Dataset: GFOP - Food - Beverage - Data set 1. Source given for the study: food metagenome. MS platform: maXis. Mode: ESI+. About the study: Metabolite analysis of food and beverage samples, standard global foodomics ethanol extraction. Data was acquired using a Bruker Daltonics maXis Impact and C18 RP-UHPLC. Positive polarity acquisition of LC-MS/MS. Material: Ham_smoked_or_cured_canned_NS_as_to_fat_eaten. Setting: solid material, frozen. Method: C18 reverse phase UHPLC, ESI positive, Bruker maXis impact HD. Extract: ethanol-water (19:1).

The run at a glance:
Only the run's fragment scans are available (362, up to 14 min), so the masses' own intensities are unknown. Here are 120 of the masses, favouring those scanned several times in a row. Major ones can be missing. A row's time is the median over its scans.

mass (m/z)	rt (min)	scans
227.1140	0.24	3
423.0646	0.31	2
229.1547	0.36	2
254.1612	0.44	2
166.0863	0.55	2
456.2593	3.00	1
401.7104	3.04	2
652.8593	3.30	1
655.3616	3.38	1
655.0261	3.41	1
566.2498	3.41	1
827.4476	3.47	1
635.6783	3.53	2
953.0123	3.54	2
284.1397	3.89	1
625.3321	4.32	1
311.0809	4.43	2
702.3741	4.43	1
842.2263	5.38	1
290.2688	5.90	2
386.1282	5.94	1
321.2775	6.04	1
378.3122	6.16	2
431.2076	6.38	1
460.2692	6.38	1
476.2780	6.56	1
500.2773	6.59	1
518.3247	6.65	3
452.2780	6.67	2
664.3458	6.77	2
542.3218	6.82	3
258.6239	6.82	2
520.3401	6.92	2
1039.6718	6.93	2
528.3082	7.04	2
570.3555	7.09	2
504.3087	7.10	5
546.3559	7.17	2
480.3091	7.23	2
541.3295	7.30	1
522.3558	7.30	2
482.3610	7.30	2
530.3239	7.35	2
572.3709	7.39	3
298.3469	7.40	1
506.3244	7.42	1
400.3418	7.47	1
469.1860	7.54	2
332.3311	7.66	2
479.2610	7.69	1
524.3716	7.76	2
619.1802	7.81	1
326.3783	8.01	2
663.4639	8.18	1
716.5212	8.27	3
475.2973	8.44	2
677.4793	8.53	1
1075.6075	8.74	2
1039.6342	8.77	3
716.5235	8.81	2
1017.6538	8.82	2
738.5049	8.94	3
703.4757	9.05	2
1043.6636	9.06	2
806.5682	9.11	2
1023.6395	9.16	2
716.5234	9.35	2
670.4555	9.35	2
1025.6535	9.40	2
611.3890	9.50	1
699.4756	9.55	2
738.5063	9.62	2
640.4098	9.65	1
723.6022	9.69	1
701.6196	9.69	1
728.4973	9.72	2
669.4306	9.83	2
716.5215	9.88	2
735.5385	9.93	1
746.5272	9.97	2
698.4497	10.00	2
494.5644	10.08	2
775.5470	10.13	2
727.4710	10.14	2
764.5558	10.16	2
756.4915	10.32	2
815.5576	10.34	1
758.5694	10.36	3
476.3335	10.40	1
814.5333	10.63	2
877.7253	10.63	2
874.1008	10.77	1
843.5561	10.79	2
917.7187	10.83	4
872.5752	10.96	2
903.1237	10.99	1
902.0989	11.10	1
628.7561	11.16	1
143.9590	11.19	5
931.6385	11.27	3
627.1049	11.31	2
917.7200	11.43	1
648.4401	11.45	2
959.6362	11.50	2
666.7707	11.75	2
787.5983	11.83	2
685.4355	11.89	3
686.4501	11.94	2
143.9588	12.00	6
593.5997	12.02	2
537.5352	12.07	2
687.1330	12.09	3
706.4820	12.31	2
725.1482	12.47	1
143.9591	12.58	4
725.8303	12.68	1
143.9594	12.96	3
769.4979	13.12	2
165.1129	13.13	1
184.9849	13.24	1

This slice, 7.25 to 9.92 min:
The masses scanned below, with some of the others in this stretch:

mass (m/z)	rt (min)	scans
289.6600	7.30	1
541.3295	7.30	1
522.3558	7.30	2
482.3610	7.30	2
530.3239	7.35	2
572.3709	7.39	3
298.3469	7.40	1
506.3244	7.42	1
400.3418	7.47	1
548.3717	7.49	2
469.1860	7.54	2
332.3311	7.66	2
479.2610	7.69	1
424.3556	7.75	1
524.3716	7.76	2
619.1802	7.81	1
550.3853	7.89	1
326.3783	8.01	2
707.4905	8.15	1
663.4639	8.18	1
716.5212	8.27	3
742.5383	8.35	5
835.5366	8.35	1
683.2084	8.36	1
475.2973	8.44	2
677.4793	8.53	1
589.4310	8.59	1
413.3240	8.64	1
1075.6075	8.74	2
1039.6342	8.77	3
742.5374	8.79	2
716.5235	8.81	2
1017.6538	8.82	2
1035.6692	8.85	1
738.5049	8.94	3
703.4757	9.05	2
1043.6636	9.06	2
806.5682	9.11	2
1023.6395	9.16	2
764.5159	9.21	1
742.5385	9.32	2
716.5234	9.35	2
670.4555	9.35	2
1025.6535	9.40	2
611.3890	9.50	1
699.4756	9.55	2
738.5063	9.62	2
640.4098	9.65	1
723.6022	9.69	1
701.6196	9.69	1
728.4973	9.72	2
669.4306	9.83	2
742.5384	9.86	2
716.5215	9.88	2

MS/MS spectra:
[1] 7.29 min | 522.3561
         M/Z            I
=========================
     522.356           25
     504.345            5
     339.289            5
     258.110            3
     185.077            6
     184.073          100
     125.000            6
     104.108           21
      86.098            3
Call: lysophosphatidylcholine; LPC 18:1; C26H52NO7P; [M+H]+.
Assigned peaks: 522.356 C26H53NO7P+ precursor; 184.073 C5H15NO4P+; 125.000 C2H6O4P+; 104.108 C5H14NO+

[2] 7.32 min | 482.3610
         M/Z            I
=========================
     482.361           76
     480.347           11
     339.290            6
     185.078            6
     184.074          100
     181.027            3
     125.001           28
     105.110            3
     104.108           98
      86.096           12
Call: Likely the lipid LPC O-16:0 (C24H52NO6P, [M+H]+). (p = 0.75).
Assigned peaks: 482.361 C24H53NO6P+ precursor; 339.290 C21H39O3+; 184.074 C5H15NO4P+; 125.001 C2H6O4P+; 104.108 C5H14NO+; 86.096 C5H12N+

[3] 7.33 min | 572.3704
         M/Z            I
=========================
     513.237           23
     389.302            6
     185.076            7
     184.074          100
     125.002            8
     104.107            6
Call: Lipid: LPC 22:4 (C30H54NO7P, [M+H]+).
Assigned peaks: 184.074 C5H15NO4P+; 104.107 C5H14NO+

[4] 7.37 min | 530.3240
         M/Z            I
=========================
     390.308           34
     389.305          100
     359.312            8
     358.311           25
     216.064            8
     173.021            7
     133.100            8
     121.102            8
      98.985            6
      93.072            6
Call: lysophosphatidylethanolamine; LPE 22:4; C27H48NO7P; [M+H]+.
Assigned peaks: 358.311 C24H40NO+ loss of C3H9O6P; 216.064 C5H15NO6P+; 173.021 C3H10O6P+; 121.102 C9H13+; 98.985 H4O4P+

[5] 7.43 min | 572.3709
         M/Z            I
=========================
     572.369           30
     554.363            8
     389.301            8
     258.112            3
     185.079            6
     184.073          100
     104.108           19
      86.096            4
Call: lysophosphatidylcholine; LPC 22:4; C30H54NO7P; [M+H]+. The chain is known only by its carbons and double bonds.
Assigned peaks: 572.369 C30H55NO7P+ precursor; 554.363 C30H53NO6P+ loss of H2O; 104.108 C5H14NO+

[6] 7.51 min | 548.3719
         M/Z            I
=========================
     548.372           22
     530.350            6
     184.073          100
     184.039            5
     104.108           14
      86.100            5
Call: Level 3: LPC 20:2 | C28H54NO7P | [M+H]+. The chain is known only by its carbons and double bonds.
Assigned peaks: 548.372 C28H55NO7P+ precursor; 184.039 C11H6NO2+; 104.108 C5H14NO+

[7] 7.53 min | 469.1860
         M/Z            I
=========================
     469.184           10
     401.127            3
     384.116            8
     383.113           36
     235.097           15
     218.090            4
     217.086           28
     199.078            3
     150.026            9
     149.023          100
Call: Best ion formula, uncertain: C26H29O8+. (p = 0.58).
Structure candidates for C26H28O8 [M+H]+, most likely first: CC1(C)COC(=O)c2ccccc2C(=O)OCC(C)(C)COC(=O)c2ccccc2C(=O)OC1, p=36%; CC1(C)COC(=O)c2ccc(cc2)C(=O)OCC(C)(C)COC(=O)c2ccc(cc2)C(=O)OC1, p=8%; CC1(C)COC(=O)c2cccc(c2)C(=O)OCC(C)(C)COC(=O)c2cccc(c2)C(=O)OC1, p=6%; other, p=50%
Assigned peaks: 469.184 C26H29O8+ precursor; 235.097 C13H15O4+; 217.086 C13H13O3+; 149.023 C8H5O3+

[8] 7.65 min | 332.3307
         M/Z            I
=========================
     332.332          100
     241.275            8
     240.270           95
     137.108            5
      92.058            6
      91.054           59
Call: [M]+ of C23H42N: Benzyl-dimethyl-tetradecylammonium, CCCCCCCCCCCCCC[N+](C)(C)Cc1ccccc1, or an isomer much like it. (p = 0.97). Likely class: Benzene and substituted derivatives.
Assigned peaks: 332.332 C23H42N+ precursor; 240.270 C16H34N+ loss of C7H8; 91.054 C7H7+

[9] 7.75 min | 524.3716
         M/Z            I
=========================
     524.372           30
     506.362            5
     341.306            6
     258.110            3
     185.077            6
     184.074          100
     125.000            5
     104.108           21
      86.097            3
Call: Lipid: LPC 18:0 (C26H54NO7P, [M+H]+). The spectrum gives chain length, not branching or attachment site.
Assigned peaks: 524.372 C26H55NO7P+ precursor; 506.362 C26H53NO6P+ loss of H2O; 341.306 C21H41O3+ loss of C5H14NO4P; 184.074 C5H15NO4P+; 125.000 C2H6O4P+; 104.108 C5H14NO+

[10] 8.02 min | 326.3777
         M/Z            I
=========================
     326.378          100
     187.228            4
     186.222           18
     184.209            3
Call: [M]+ of C22H48N: Didecyl-dimethylammonium, CCCCCCCCCC[N+](C)(C)CCCCCCCCCC, or an isomer much like it. (p = 0.96). Likely class: Organonitrogen compounds.
Assigned peaks: 326.378 C22H48N+ precursor; 186.222 C12H28N+ loss of C10H20

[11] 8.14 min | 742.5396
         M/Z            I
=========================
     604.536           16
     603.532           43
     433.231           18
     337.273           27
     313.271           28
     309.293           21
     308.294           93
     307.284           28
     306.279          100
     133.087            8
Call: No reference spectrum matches. Formula: undetermined. Low-mass fragments fit 133.087 C6H13O3+.

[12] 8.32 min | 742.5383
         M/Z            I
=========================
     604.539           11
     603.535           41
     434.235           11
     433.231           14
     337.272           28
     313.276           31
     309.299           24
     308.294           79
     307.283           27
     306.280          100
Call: Ion formula C41H77NO8P+; adduct and structure open. A better scan would help confirm this.

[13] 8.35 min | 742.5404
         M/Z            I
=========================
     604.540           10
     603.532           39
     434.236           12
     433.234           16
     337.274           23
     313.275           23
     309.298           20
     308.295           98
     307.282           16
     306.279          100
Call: Ion formula C41H77NO8P+; adduct and structure open. A better scan would help confirm this.

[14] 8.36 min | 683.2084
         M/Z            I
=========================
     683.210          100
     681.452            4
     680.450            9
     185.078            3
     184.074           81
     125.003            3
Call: Best ion formula, uncertain: C29H32F3N8NaO5P+.

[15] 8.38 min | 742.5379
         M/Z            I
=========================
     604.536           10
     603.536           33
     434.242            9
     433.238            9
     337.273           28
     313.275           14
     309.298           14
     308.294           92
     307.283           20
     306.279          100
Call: Ion formula C41H77NO8P+; adduct and structure open. A better scan would help confirm this.

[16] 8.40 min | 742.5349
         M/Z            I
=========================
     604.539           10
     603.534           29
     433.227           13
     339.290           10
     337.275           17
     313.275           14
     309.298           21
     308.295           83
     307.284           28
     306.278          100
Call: Best ion formula, uncertain: C41H77NO8P+.

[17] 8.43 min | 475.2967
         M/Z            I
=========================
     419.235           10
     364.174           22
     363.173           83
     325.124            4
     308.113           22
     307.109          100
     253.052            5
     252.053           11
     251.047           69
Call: Ion C28H44O4P+, likely [M+H]+ of C28H43O4P; structure open.

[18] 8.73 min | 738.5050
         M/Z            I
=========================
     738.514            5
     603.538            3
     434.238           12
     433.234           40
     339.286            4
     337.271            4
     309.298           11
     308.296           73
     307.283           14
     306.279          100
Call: [M+Na]+ of C39H74NO8P: LNAPE 16:0/N-18:2, CCCCCC=CCC=CCCCCCCCC(=O)NCCOP(=O)(O)OCC(O)COC(=O)CCCCCCCCCCCCCCC, or an isomer much like it. (p = 0.92). Likely class: Glycerophospholipids.
Structure candidates for C39H74NO8P [M+Na]+, most likely first: LNAPE 16:0/N-18:2, CCCCCC=CCC=CCCCCCCCC(=O)NCCOP(=O)(O)OCC(O)COC(=O)CCCCCCCCCCCCCCC, p=39%; other, p=61%
Assigned peaks: 433.234 C19H39NaO7P+; 308.296 C20H38NO+; 306.279 C20H36NO+

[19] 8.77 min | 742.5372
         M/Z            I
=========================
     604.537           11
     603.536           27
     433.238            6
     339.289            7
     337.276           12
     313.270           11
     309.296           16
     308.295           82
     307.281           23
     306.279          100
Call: Best ion formula, uncertain: C41H77NO8P+.

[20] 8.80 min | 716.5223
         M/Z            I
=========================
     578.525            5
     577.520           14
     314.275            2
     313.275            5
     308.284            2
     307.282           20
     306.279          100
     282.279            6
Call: Ion formula C39H75NO8P+; adduct and structure open.

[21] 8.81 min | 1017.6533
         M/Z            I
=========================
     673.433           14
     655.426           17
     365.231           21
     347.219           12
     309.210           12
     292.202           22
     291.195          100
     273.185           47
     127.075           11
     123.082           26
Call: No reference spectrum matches. Formula: undetermined.

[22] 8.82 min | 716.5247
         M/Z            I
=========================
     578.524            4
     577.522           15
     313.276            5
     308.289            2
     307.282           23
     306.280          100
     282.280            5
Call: Ion C39H75NO8P+, likely [M+H]+ of C39H74NO8P; structure open. (p = 0.97). Likely class: Glycerophospholipids.
Assigned peaks: 577.522 C37H69O4+ loss of C2H6NO4P; 313.276 C19H37O3+; 306.280 C20H36NO+; 282.280 C18H36NO+

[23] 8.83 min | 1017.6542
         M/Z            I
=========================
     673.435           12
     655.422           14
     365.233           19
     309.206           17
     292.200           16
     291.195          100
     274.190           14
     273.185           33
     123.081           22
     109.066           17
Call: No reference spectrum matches. Formula: undetermined. Low-mass fragments fit 123.081 C8H11O+, 109.066 C7H9O+.

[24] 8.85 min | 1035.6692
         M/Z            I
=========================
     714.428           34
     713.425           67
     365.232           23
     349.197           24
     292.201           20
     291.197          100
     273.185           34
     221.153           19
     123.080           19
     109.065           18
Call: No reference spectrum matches. Formula: undetermined.

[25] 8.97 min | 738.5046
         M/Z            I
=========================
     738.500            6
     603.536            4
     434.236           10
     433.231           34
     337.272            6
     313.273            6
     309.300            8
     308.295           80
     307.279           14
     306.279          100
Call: Ion formula C39H74NNaO8P+; adduct and structure open.

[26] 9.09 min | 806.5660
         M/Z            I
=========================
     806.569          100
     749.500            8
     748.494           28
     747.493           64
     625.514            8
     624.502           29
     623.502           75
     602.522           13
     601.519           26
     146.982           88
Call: Best ion formula, uncertain: C44H82NNaO8P+. (p = 0.74). Likely class: Glycerophospholipids.
Assigned peaks: 806.569 C44H82NNaO8P+ precursor; 601.519 C37H70NaO4+; 146.982 C2H5NaO4P+

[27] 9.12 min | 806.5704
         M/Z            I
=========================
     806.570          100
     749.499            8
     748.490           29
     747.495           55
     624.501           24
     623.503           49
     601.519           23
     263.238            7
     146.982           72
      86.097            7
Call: Best ion formula, uncertain: C44H82NNaO8P+. (p = 0.74). Likely class: Glycerophospholipids.
Assigned peaks: 806.570 C44H82NNaO8P+ precursor; 748.490 C40H72NNaO8P+ loss of C4H10; 747.495 C41H73NaO8P+ loss of C3H9N; 601.519 C37H70NaO4+; 263.238 C18H31O+; 146.982 C2H5NaO4P+; 86.097 C5H12N+

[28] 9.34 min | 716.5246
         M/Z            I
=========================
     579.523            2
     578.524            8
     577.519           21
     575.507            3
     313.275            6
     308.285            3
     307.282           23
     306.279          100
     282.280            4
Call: Ion C39H75NO8P+, likely [M+H]+ of C39H74NO8P; structure open. (p = 0.96). Likely class: Glycerophospholipids.
Assigned peaks: 313.275 C19H37O3+; 306.279 C20H36NO+; 282.280 C18H36NO+

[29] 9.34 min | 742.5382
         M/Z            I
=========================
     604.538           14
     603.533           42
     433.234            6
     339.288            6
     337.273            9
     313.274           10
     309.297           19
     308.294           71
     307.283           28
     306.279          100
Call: Ion formula C41H77NO8P+; adduct and structure open. A better scan would help confirm this.

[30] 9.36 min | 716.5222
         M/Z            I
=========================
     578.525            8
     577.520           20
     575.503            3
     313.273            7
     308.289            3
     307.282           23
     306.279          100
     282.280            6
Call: Ion formula C39H75NO8P+; adduct and structure open.

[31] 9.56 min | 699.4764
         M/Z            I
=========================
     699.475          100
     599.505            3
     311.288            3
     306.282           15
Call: Best ion formula, uncertain: C39H70O8P+. What was isolated is the M+2 isotope of that ion.

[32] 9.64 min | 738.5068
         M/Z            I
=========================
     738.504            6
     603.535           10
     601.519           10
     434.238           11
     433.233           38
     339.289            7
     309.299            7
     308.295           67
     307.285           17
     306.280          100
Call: [M+Na]+ of C39H74NO8P: LNAPE 16:0/N-18:2, CCCCCC=CCC=CCCCCCCCC(=O)NCCOP(=O)(O)OCC(O)COC(=O)CCCCCCCCCCCCCCC, or an isomer much like it. (p = 0.92). Likely class: Glycerophospholipids.
Structure candidates for C39H74NO8P [M+Na]+, most likely first: LNAPE 16:0/N-18:2, CCCCCC=CCC=CCCCCCCCC(=O)NCCOP(=O)(O)OCC(O)COC(=O)CCCCCCCCCCCCCCC, p=38%; other, p=62%
Assigned peaks: 738.504 C39H74NNaO8P+ precursor; 603.535 C37H72NaO4+ loss of C2H2NO4P; 601.519 C37H70NaO4+ loss of C2H4NO4P; 433.233 C19H39NaO7P+; 339.289 C19H40NaO3+; 308.295 C18H39NNaO+; 306.280 C20H36NO+

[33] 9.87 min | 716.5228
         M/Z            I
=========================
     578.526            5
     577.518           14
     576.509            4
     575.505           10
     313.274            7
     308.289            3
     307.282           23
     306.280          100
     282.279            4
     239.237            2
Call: Ion C39H75NO8P+, likely [M+H]+ of C39H74NO8P; structure open. (p = 0.92). Likely class: Glycerophospholipids. A better scan would help confirm this.
Assigned peaks: 575.505 C37H67O4+ loss of C2H8NO4P; 306.280 C20H36NO+

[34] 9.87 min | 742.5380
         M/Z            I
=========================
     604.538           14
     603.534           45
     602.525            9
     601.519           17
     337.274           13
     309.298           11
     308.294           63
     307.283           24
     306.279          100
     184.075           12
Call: Ion formula C41H77NO8P+; adduct and structure open.

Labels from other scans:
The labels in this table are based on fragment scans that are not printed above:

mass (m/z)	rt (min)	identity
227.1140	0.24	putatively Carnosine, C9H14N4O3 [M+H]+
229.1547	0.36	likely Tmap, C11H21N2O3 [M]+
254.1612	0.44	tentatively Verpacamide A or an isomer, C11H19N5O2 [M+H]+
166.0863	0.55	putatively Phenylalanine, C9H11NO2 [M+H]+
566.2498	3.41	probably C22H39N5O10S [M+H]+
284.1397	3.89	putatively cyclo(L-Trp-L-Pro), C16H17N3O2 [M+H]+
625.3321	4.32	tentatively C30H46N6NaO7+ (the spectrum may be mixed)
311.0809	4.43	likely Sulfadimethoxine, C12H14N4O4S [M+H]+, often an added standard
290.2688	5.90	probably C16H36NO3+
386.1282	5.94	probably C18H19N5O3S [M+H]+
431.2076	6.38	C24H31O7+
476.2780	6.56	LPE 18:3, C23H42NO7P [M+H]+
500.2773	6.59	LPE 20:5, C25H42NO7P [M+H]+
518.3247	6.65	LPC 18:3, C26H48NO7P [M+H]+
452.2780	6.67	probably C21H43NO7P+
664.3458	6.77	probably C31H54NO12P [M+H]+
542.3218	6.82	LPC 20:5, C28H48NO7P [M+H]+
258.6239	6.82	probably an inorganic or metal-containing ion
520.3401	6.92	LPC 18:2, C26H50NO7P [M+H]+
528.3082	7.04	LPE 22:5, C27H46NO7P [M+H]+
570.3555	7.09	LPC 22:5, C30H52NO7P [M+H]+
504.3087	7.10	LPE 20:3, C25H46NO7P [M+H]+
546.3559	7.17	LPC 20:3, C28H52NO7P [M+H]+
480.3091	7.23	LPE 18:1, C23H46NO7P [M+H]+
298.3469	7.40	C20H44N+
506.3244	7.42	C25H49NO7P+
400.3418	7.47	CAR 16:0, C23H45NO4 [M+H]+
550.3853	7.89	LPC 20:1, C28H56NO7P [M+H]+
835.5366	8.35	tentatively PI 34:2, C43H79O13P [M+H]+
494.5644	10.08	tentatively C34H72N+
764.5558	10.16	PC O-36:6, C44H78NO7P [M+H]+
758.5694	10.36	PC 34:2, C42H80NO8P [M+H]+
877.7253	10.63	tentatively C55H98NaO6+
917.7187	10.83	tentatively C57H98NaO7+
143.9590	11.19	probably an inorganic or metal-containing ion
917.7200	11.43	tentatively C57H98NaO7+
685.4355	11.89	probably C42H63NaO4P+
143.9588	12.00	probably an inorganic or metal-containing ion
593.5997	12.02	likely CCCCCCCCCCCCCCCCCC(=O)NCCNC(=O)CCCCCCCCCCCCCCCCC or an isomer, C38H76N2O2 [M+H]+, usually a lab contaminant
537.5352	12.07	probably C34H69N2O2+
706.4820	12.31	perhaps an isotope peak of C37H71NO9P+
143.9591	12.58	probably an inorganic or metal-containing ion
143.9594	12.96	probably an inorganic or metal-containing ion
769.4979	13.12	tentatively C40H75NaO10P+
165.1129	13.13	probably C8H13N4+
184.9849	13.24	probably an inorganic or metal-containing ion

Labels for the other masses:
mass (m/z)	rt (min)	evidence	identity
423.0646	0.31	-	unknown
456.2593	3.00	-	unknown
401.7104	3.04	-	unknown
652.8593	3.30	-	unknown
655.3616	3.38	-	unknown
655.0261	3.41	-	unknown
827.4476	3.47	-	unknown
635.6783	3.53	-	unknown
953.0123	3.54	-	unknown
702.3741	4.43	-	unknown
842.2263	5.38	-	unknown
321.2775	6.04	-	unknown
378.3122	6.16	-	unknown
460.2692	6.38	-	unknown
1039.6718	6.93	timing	probably [2M+H]+ of the molecule that gives 520.3401 (LPC 18:2)
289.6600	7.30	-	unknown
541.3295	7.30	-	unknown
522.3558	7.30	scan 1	LPC 18:1, C26H52NO7P [M+H]+
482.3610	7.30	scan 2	likely LPC O-16:0, C24H52NO6P [M+H]+
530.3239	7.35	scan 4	LPE 22:4, C27H48NO7P [M+H]+
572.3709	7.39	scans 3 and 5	LPC 22:4, C30H54NO7P [M+H]+
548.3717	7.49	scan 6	LPC 20:2, C28H54NO7P [M+H]+
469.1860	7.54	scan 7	tentatively C26H29O8+
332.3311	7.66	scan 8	Benzyl-dimethyl-tetradecylammonium or an isomer, C23H42N [M]+, usually a lab contaminant
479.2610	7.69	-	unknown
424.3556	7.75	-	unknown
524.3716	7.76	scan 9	LPC 18:0, C26H54NO7P [M+H]+
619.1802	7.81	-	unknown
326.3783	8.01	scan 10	Didecyl-dimethylammonium or an isomer, C22H48N [M]+, usually a lab contaminant
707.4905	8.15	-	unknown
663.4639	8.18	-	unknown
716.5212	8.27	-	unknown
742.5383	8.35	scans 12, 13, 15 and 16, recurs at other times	probably C41H77NO8P+ (perhaps background, or a peak's tail)
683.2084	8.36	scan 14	tentatively C29H32F3N8NaO5P+
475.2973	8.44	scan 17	probably C28H43O4P [M+H]+
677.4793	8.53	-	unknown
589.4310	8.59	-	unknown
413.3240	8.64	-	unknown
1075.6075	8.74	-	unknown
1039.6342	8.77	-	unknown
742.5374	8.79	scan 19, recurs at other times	tentatively C41H77NO8P+ (perhaps background, or a peak's tail)
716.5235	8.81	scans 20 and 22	probably C39H74NO8P [M+H]+
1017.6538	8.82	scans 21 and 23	unknown
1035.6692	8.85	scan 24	unknown
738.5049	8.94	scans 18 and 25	LNAPE 16:0/N-18:2 or an isomer, C39H74NO8P [M+Na]+
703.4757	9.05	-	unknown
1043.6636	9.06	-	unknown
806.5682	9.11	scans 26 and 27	tentatively C44H82NNaO8P+
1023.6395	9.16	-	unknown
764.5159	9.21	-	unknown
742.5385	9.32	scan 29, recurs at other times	probably C41H77NO8P+ (perhaps background, or a peak's tail)
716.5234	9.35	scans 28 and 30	probably C39H74NO8P [M+H]+
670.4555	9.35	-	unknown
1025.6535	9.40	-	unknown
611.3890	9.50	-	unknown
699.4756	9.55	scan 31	perhaps an isotope peak of C39H70O8P+
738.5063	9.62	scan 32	LNAPE 16:0/N-18:2 or an isomer, C39H74NO8P [M+Na]+
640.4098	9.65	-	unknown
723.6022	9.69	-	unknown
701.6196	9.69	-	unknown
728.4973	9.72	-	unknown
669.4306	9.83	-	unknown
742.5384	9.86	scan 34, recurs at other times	probably C41H77NO8P+ (perhaps background, or a peak's tail)
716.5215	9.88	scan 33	probably C39H74NO8P [M+H]+
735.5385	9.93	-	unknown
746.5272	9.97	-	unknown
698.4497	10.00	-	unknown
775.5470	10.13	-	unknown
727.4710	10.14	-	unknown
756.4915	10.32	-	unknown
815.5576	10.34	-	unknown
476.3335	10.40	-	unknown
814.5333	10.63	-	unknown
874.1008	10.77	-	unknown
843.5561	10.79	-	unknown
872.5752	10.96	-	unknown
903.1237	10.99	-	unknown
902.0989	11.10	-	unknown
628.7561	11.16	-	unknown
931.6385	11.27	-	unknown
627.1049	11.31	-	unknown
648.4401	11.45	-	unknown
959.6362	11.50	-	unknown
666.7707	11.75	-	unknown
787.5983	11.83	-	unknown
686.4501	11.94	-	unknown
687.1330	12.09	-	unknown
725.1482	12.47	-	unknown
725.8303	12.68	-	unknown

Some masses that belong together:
- At 6.92 min, 2 masses probably come from one molecule, LPC 18:2 (C26H50NO7P): 520.3401 [M+H]+ and 1039.6718 [2M+H]+.